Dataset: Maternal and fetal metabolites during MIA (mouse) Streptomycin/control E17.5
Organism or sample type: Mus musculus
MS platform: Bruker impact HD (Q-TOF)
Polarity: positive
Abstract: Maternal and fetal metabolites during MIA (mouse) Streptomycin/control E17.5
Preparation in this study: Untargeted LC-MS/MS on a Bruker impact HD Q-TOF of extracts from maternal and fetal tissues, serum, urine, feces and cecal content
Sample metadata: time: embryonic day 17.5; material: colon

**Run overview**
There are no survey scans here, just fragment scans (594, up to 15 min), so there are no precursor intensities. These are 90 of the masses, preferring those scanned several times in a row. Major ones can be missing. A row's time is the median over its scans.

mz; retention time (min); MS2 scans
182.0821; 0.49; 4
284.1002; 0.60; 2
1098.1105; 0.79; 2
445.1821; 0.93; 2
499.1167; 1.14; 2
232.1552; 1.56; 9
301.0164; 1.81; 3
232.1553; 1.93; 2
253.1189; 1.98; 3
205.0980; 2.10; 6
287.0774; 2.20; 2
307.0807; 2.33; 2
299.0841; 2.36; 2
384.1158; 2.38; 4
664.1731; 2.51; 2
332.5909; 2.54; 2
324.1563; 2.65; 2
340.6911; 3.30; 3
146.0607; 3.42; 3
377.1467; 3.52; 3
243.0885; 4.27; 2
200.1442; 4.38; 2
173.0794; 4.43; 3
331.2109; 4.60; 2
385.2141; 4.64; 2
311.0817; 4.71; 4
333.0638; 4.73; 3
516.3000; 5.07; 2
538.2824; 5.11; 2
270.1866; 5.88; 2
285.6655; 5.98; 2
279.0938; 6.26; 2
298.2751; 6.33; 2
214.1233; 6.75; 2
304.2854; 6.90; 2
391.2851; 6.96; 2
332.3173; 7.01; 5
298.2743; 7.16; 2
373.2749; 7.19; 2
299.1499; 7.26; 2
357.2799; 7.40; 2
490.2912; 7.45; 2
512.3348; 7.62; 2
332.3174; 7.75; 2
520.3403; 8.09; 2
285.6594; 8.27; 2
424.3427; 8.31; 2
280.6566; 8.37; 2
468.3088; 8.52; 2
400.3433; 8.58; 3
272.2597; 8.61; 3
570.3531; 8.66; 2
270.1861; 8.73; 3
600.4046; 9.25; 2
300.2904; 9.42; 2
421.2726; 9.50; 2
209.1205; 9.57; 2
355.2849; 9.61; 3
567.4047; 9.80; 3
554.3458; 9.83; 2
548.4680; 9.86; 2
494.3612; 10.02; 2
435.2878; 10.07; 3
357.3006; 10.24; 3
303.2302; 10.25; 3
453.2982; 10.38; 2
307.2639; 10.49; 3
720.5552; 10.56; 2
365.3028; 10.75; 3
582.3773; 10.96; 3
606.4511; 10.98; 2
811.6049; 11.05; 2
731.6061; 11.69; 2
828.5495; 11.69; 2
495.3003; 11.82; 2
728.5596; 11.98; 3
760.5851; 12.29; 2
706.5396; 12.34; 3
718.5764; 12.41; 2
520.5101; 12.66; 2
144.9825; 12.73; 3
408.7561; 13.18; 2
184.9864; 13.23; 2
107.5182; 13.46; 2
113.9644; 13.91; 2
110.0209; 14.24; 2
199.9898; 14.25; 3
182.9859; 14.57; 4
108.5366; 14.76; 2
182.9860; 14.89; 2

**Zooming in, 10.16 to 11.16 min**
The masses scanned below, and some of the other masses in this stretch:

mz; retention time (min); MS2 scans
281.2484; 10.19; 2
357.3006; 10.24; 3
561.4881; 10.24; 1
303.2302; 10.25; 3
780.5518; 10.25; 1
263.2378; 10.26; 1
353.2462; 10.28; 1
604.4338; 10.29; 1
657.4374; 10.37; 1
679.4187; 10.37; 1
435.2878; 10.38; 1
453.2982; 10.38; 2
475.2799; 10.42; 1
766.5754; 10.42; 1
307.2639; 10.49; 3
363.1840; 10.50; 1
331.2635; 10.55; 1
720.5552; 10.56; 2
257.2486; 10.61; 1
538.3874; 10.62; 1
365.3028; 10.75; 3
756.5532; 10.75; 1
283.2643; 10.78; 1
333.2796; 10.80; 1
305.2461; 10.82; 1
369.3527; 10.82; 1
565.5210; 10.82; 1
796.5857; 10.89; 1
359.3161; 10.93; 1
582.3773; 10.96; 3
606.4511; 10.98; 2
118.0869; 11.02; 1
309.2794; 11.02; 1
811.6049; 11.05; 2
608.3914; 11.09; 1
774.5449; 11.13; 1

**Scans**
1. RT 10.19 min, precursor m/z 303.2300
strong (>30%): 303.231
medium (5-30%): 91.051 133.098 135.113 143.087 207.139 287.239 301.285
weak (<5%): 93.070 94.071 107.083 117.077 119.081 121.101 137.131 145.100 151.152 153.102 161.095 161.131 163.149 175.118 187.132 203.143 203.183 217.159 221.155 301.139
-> Composition C18H32NaO2+; not identified further. This ion alone may not settle the call.

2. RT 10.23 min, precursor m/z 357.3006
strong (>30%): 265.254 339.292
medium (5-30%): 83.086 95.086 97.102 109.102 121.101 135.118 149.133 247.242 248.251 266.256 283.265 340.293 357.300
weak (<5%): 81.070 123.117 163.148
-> Level 3: C21H40O4 | [M+H]+ | MG 18:1 or isomer. Class: monoacylglycerol.
Assigned peaks:
- 81.070 C6H9+
- 83.086 C6H11+
- 95.086 C7H11+
- 97.102 C7H13+
- 109.102 C8H13+
- 121.101 C9H13+
- 123.117 C9H15+
- 135.118 C10H15+
- 149.133 C11H17+
- 163.148 C12H19+
- 247.242 C18H31+
- 265.254 C18H33O+ (C3H8O3 lost)
- 283.265 C18H35O2+ (C3H6O2 lost)
- 339.292 C21H39O3+ (H2O lost)
- 357.300 C21H41O4+ precursor

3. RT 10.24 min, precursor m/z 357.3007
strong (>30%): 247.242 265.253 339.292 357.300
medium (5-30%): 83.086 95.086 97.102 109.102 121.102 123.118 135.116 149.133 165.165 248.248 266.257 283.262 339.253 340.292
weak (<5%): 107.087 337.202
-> MG 18:1, C21H40O4, [M+H]+ (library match). Compound class: monoacylglycerol.
Assigned peaks:
- 83.086 C6H11+
- 95.086 C7H11+
- 97.102 C7H13+
- 107.087 C8H11+
- 109.102 C8H13+
- 121.102 C9H13+
- 123.118 C9H15+
- 149.133 C11H17+
- 165.165 C12H21+
- 265.253 C18H33O+ (C3H8O3 lost)
- 339.292 C21H39O3+ (H2O lost)
- 357.300 C21H41O4+ precursor

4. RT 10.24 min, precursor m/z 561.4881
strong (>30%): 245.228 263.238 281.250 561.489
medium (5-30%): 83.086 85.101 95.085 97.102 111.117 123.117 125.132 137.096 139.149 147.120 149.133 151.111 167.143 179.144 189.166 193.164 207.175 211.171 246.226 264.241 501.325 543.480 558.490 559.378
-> Composition C36H65O4+; not identified further. Class: Fatty Acyls.
Assigned peaks:
- 83.086 C6H11+
- 85.101 C6H13+
- 95.085 C7H11+
- 97.102 C7H13+
- 111.117 C8H15+
- 123.117 C9H15+
- 137.096 C9H13O+
- 139.149 C10H19+
- 149.133 C11H17+
- 179.144 C12H19O+
- 207.175 C14H23O+
- 211.171 C13H23O2+
- 245.228 C18H29+
- 263.238 C18H31O+
- 281.250 C18H33O2+
- 543.480 C36H63O3+ (H2O lost)
- 561.489 C36H65O4+ precursor

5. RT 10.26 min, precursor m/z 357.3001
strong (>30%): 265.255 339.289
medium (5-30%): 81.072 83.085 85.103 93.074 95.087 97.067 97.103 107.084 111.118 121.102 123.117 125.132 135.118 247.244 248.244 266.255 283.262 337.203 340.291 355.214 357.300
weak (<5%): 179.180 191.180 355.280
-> Composition C21H41O4+; not identified further. This scan alone may not settle the call.

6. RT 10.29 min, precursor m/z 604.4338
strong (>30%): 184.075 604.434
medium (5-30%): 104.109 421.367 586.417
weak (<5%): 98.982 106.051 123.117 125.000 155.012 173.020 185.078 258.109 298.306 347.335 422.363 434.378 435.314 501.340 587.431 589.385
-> Lipid: LPC 24:2 (C32H62NO7P, [M+H]+). The chain is known only by its carbons and double bonds.
Assigned peaks:
- 106.051 C3H8NO3+
- 123.117 C9H15+
- 125.000 C2H6O4P+
- 184.075 C5H15NO4P+
- 422.363 C26H48NO3+
- 434.378 C24H53NO3P+
- 604.434 C32H63NO7P+ precursor

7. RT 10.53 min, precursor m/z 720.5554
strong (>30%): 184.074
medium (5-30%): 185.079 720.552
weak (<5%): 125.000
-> [M+H]+ of PC 31:0, C39H78NO8P (rule-based lipid annotation).
Assigned peaks:
- 125.000 C2H6O4P+
- 184.074 C5H15NO4P+

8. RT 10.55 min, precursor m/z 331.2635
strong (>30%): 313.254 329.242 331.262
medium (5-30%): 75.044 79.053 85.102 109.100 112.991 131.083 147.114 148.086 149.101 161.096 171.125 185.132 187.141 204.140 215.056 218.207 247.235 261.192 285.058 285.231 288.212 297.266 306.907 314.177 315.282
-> Mass differences fit H2O to 313.254. Fragments with one fitting formula: 85.102 C6H13+, 75.044 C3H7O2+.

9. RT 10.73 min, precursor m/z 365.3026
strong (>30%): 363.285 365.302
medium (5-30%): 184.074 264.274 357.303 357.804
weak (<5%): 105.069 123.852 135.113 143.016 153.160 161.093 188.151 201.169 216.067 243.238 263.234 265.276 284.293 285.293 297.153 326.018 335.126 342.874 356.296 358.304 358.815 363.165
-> Fragments with one fitting formula: 161.093 C6H13N2O3+, 135.113 C5H15N2O2+.

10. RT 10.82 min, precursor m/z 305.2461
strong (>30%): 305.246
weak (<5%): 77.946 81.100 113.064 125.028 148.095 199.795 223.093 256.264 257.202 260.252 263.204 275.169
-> Composition C18H34NaO2+; not identified further. This ion alone may not settle the call.

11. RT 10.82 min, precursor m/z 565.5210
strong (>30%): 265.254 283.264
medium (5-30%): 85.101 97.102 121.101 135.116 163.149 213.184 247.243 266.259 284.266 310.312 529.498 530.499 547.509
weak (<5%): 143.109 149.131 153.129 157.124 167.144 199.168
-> Composition C36H69O4+; not identified further. Class: Fatty Acyls.
Assigned peaks:
- 85.101 C6H13+
- 97.102 C7H13+
- 121.101 C9H13+
- 163.149 C12H19+
- 167.144 C11H19O+
- 247.243 C18H31+
- 265.254 C18H33O+
- 283.264 C18H35O2+
- 529.498 C36H65O2+ (2 H2O lost)
- 547.509 C36H67O3+ (H2O lost)

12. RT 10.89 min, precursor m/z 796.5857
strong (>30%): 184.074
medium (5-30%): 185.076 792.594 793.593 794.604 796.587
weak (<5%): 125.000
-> Composition C45H83NO8P+; not identified further. Class: Glycerophospholipids.
Assigned peaks:
- 125.000 C2H6O4P+
- 184.074 C5H15NO4P+
- 796.587 C45H83NO8P+ precursor

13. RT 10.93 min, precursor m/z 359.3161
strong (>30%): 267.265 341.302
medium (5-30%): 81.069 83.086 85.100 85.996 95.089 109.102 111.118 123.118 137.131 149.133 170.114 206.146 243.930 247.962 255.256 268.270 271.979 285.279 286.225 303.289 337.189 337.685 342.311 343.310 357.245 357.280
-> Composition C21H43O4+; not identified further.

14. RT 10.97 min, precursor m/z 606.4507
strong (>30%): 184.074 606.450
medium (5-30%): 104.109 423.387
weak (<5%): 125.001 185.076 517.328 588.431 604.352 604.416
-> Level 3: LPC 24:1 | C32H64NO7P | [M+H]+.
Assigned peaks:
- 125.001 C2H6O4P+
- 184.074 C5H15NO4P+
- 423.387 C30H49N+•
- 606.450 C32H65NO7P+ precursor

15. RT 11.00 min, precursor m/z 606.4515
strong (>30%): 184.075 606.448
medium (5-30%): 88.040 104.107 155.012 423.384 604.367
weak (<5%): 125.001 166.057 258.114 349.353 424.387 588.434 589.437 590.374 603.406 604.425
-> Lipid: LPC 24:1 (C32H64NO7P, [M+H]+). The chain is known only by its carbons and double bonds.
Assigned peaks:
- 88.040 C3H6NO2+
- 104.107 C5H14NO+
- 125.001 C2H6O4P+
- 155.012 C3H8O5P+
- 184.075 C5H15NO4P+
- 423.384 C27H51O3+
- 606.448 C32H65NO7P+ precursor

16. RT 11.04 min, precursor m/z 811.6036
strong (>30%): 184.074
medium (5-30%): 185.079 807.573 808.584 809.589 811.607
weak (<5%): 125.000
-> Probably PC 38:4, C46H84NO8P, as [M+H]+. What was isolated is the M+1 isotope of that ion.

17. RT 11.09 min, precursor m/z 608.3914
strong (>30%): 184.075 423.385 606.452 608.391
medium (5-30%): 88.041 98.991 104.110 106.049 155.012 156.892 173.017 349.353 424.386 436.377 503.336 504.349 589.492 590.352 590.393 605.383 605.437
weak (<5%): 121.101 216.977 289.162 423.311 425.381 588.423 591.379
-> Composition C30H59NO9P+; not identified further. This scan alone may not settle the call.

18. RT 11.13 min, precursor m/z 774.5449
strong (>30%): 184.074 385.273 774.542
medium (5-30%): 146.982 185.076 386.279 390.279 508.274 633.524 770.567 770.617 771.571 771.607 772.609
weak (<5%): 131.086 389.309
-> Tentative composition C45H77NO7P+. Class: Glycerophospholipids. This scan alone may not settle the call.
Assigned peaks:
- 131.086 C10H11+
- 184.074 C5H15NO4P+
- 774.542 C45H77NO7P+ precursor

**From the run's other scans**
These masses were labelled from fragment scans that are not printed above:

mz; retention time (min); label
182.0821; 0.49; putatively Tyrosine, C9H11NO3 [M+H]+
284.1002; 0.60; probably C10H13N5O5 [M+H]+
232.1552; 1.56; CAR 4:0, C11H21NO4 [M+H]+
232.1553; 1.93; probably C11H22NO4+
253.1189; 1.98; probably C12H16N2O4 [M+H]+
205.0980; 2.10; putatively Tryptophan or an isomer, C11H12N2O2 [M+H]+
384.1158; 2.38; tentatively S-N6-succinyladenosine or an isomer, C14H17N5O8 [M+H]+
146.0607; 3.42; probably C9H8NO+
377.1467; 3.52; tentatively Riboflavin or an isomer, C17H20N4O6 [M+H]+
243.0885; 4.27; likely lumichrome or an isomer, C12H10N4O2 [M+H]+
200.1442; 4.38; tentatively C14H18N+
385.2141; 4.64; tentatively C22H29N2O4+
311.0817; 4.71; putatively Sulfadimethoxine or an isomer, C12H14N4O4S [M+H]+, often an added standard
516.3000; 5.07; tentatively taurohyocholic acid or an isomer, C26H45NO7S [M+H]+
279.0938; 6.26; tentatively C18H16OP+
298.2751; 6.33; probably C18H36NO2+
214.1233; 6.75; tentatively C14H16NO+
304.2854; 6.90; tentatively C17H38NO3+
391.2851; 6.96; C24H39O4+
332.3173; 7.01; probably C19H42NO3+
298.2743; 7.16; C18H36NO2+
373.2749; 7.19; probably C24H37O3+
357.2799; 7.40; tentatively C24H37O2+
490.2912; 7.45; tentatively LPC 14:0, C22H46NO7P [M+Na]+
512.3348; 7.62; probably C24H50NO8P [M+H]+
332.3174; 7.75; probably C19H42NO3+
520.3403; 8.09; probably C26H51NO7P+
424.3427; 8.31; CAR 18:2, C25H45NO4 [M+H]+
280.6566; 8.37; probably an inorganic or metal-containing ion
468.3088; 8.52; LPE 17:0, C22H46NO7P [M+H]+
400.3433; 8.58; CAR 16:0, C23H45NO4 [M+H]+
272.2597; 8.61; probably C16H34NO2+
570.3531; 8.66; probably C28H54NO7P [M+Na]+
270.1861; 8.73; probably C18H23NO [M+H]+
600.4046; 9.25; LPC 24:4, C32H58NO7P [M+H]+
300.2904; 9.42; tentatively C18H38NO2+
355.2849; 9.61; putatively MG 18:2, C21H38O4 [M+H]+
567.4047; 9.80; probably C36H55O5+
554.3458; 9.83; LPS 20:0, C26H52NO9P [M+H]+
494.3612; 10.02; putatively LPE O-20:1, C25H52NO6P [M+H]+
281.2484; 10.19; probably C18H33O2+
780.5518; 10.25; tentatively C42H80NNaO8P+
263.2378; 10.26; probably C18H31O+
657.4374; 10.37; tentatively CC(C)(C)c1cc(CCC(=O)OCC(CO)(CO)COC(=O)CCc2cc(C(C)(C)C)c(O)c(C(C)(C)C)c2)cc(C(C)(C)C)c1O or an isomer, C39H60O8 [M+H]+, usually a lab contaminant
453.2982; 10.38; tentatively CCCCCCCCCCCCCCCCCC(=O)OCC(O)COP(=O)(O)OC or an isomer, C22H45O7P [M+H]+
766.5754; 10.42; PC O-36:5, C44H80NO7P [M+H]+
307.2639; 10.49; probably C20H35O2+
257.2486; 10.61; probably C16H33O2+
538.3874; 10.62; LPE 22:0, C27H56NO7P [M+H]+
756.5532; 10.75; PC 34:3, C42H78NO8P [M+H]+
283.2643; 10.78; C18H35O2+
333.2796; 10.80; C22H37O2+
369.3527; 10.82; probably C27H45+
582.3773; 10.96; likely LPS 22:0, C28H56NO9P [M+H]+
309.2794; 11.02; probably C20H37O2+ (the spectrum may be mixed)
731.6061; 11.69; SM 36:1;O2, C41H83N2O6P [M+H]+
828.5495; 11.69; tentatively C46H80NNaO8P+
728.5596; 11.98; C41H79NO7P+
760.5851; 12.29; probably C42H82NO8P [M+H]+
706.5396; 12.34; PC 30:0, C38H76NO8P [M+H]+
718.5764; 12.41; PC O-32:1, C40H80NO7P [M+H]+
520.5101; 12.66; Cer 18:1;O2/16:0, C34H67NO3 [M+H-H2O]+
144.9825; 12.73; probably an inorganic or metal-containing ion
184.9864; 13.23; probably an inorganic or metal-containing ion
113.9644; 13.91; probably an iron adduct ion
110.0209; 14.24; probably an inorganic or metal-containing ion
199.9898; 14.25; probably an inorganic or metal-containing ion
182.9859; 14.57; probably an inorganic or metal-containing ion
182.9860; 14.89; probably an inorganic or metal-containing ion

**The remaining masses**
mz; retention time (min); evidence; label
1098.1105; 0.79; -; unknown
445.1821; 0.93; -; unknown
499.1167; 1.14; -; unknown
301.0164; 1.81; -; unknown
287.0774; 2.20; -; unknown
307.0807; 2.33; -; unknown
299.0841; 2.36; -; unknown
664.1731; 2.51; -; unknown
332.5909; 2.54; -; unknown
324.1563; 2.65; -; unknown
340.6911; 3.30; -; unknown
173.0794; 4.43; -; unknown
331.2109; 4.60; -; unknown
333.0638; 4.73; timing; probably [M+Na]+ of the molecule that gives 311.0817 (putatively Sulfadimethoxine or an isomer), often an added standard
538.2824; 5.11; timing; probably [M+Na]+ of the molecule that gives 516.3000 (tentatively taurohyocholic acid or an isomer)
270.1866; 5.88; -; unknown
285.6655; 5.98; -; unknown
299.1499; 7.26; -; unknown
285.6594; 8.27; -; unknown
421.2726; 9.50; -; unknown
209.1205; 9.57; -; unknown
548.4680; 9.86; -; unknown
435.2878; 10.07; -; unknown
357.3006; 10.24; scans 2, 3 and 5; putatively MG 18:1, C21H40O4 [M+H]+
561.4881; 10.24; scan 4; C36H65O4+
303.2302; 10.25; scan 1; probably C18H32NaO2+
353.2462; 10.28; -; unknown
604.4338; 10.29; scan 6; LPC 24:2, C32H62NO7P [M+H]+
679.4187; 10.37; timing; probably [M+Na]+ of the molecule that gives 657.4374 (C39H60O8), usually a lab contaminant
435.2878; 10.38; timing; probably [M+H-H2O]+ of the molecule that gives 453.2982 (tentatively CCCCCCCCCCCCCCCCCC(=O)OCC(O)COP(=O)(O)OC or an isomer)
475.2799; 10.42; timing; probably [M+Na]+ of the molecule that gives 453.2982 (tentatively CCCCCCCCCCCCCCCCCC(=O)OCC(O)COP(=O)(O)OC or an isomer)
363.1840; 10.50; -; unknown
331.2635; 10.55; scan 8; unknown
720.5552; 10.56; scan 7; PC 31:0, C39H78NO8P [M+H]+
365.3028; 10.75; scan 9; unknown
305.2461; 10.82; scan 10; probably C18H34NaO2+
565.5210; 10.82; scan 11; C36H69O4+
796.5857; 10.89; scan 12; C45H83NO8P+
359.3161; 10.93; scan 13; probably C21H43O4+
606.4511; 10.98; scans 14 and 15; LPC 24:1, C32H64NO7P [M+H]+
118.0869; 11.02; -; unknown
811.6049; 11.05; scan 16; perhaps an isotope peak of C46H85NO8P+
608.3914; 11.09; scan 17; probably C30H59NO9P+
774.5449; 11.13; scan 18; tentatively C45H77NO7P+
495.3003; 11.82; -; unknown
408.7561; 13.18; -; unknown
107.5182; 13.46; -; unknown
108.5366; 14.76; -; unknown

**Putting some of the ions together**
- At 4.71 min, 2 masses probably come from one molecule, putatively Sulfadimethoxine or an isomer (C12H14N4O4S), often an added standard: 311.0817 [M+H]+ and 333.0638 [M+Na]+.
- At 5.07 min, 2 masses probably come from one molecule, tentatively taurohyocholic acid or an isomer (C26H45NO7S): 516.3000 [M+H]+ and 538.2824 [M+Na]+.
- At 10.37 min, 2 masses probably come from one molecule, tentatively CC(C)(C)c1cc(CCC(=O)OCC(CO)(CO)COC(=O)CCc2cc(C(C)(C)C)c(O)c(C(C)(C)C)c2)cc(C(C)(C)C)c1O or an isomer (C39H60O8), usually a lab contaminant: 657.4374 [M+H]+ and 679.4187 [M+Na]+.
- At 10.38 min, 3 masses probably come from one molecule, tentatively CCCCCCCCCCCCCCCCCC(=O)OCC(O)COP(=O)(O)OC or an isomer (C22H45O7P): 453.2982 [M+H]+, 475.2799 [M+Na]+ and 435.2878 [M+H-H2O]+.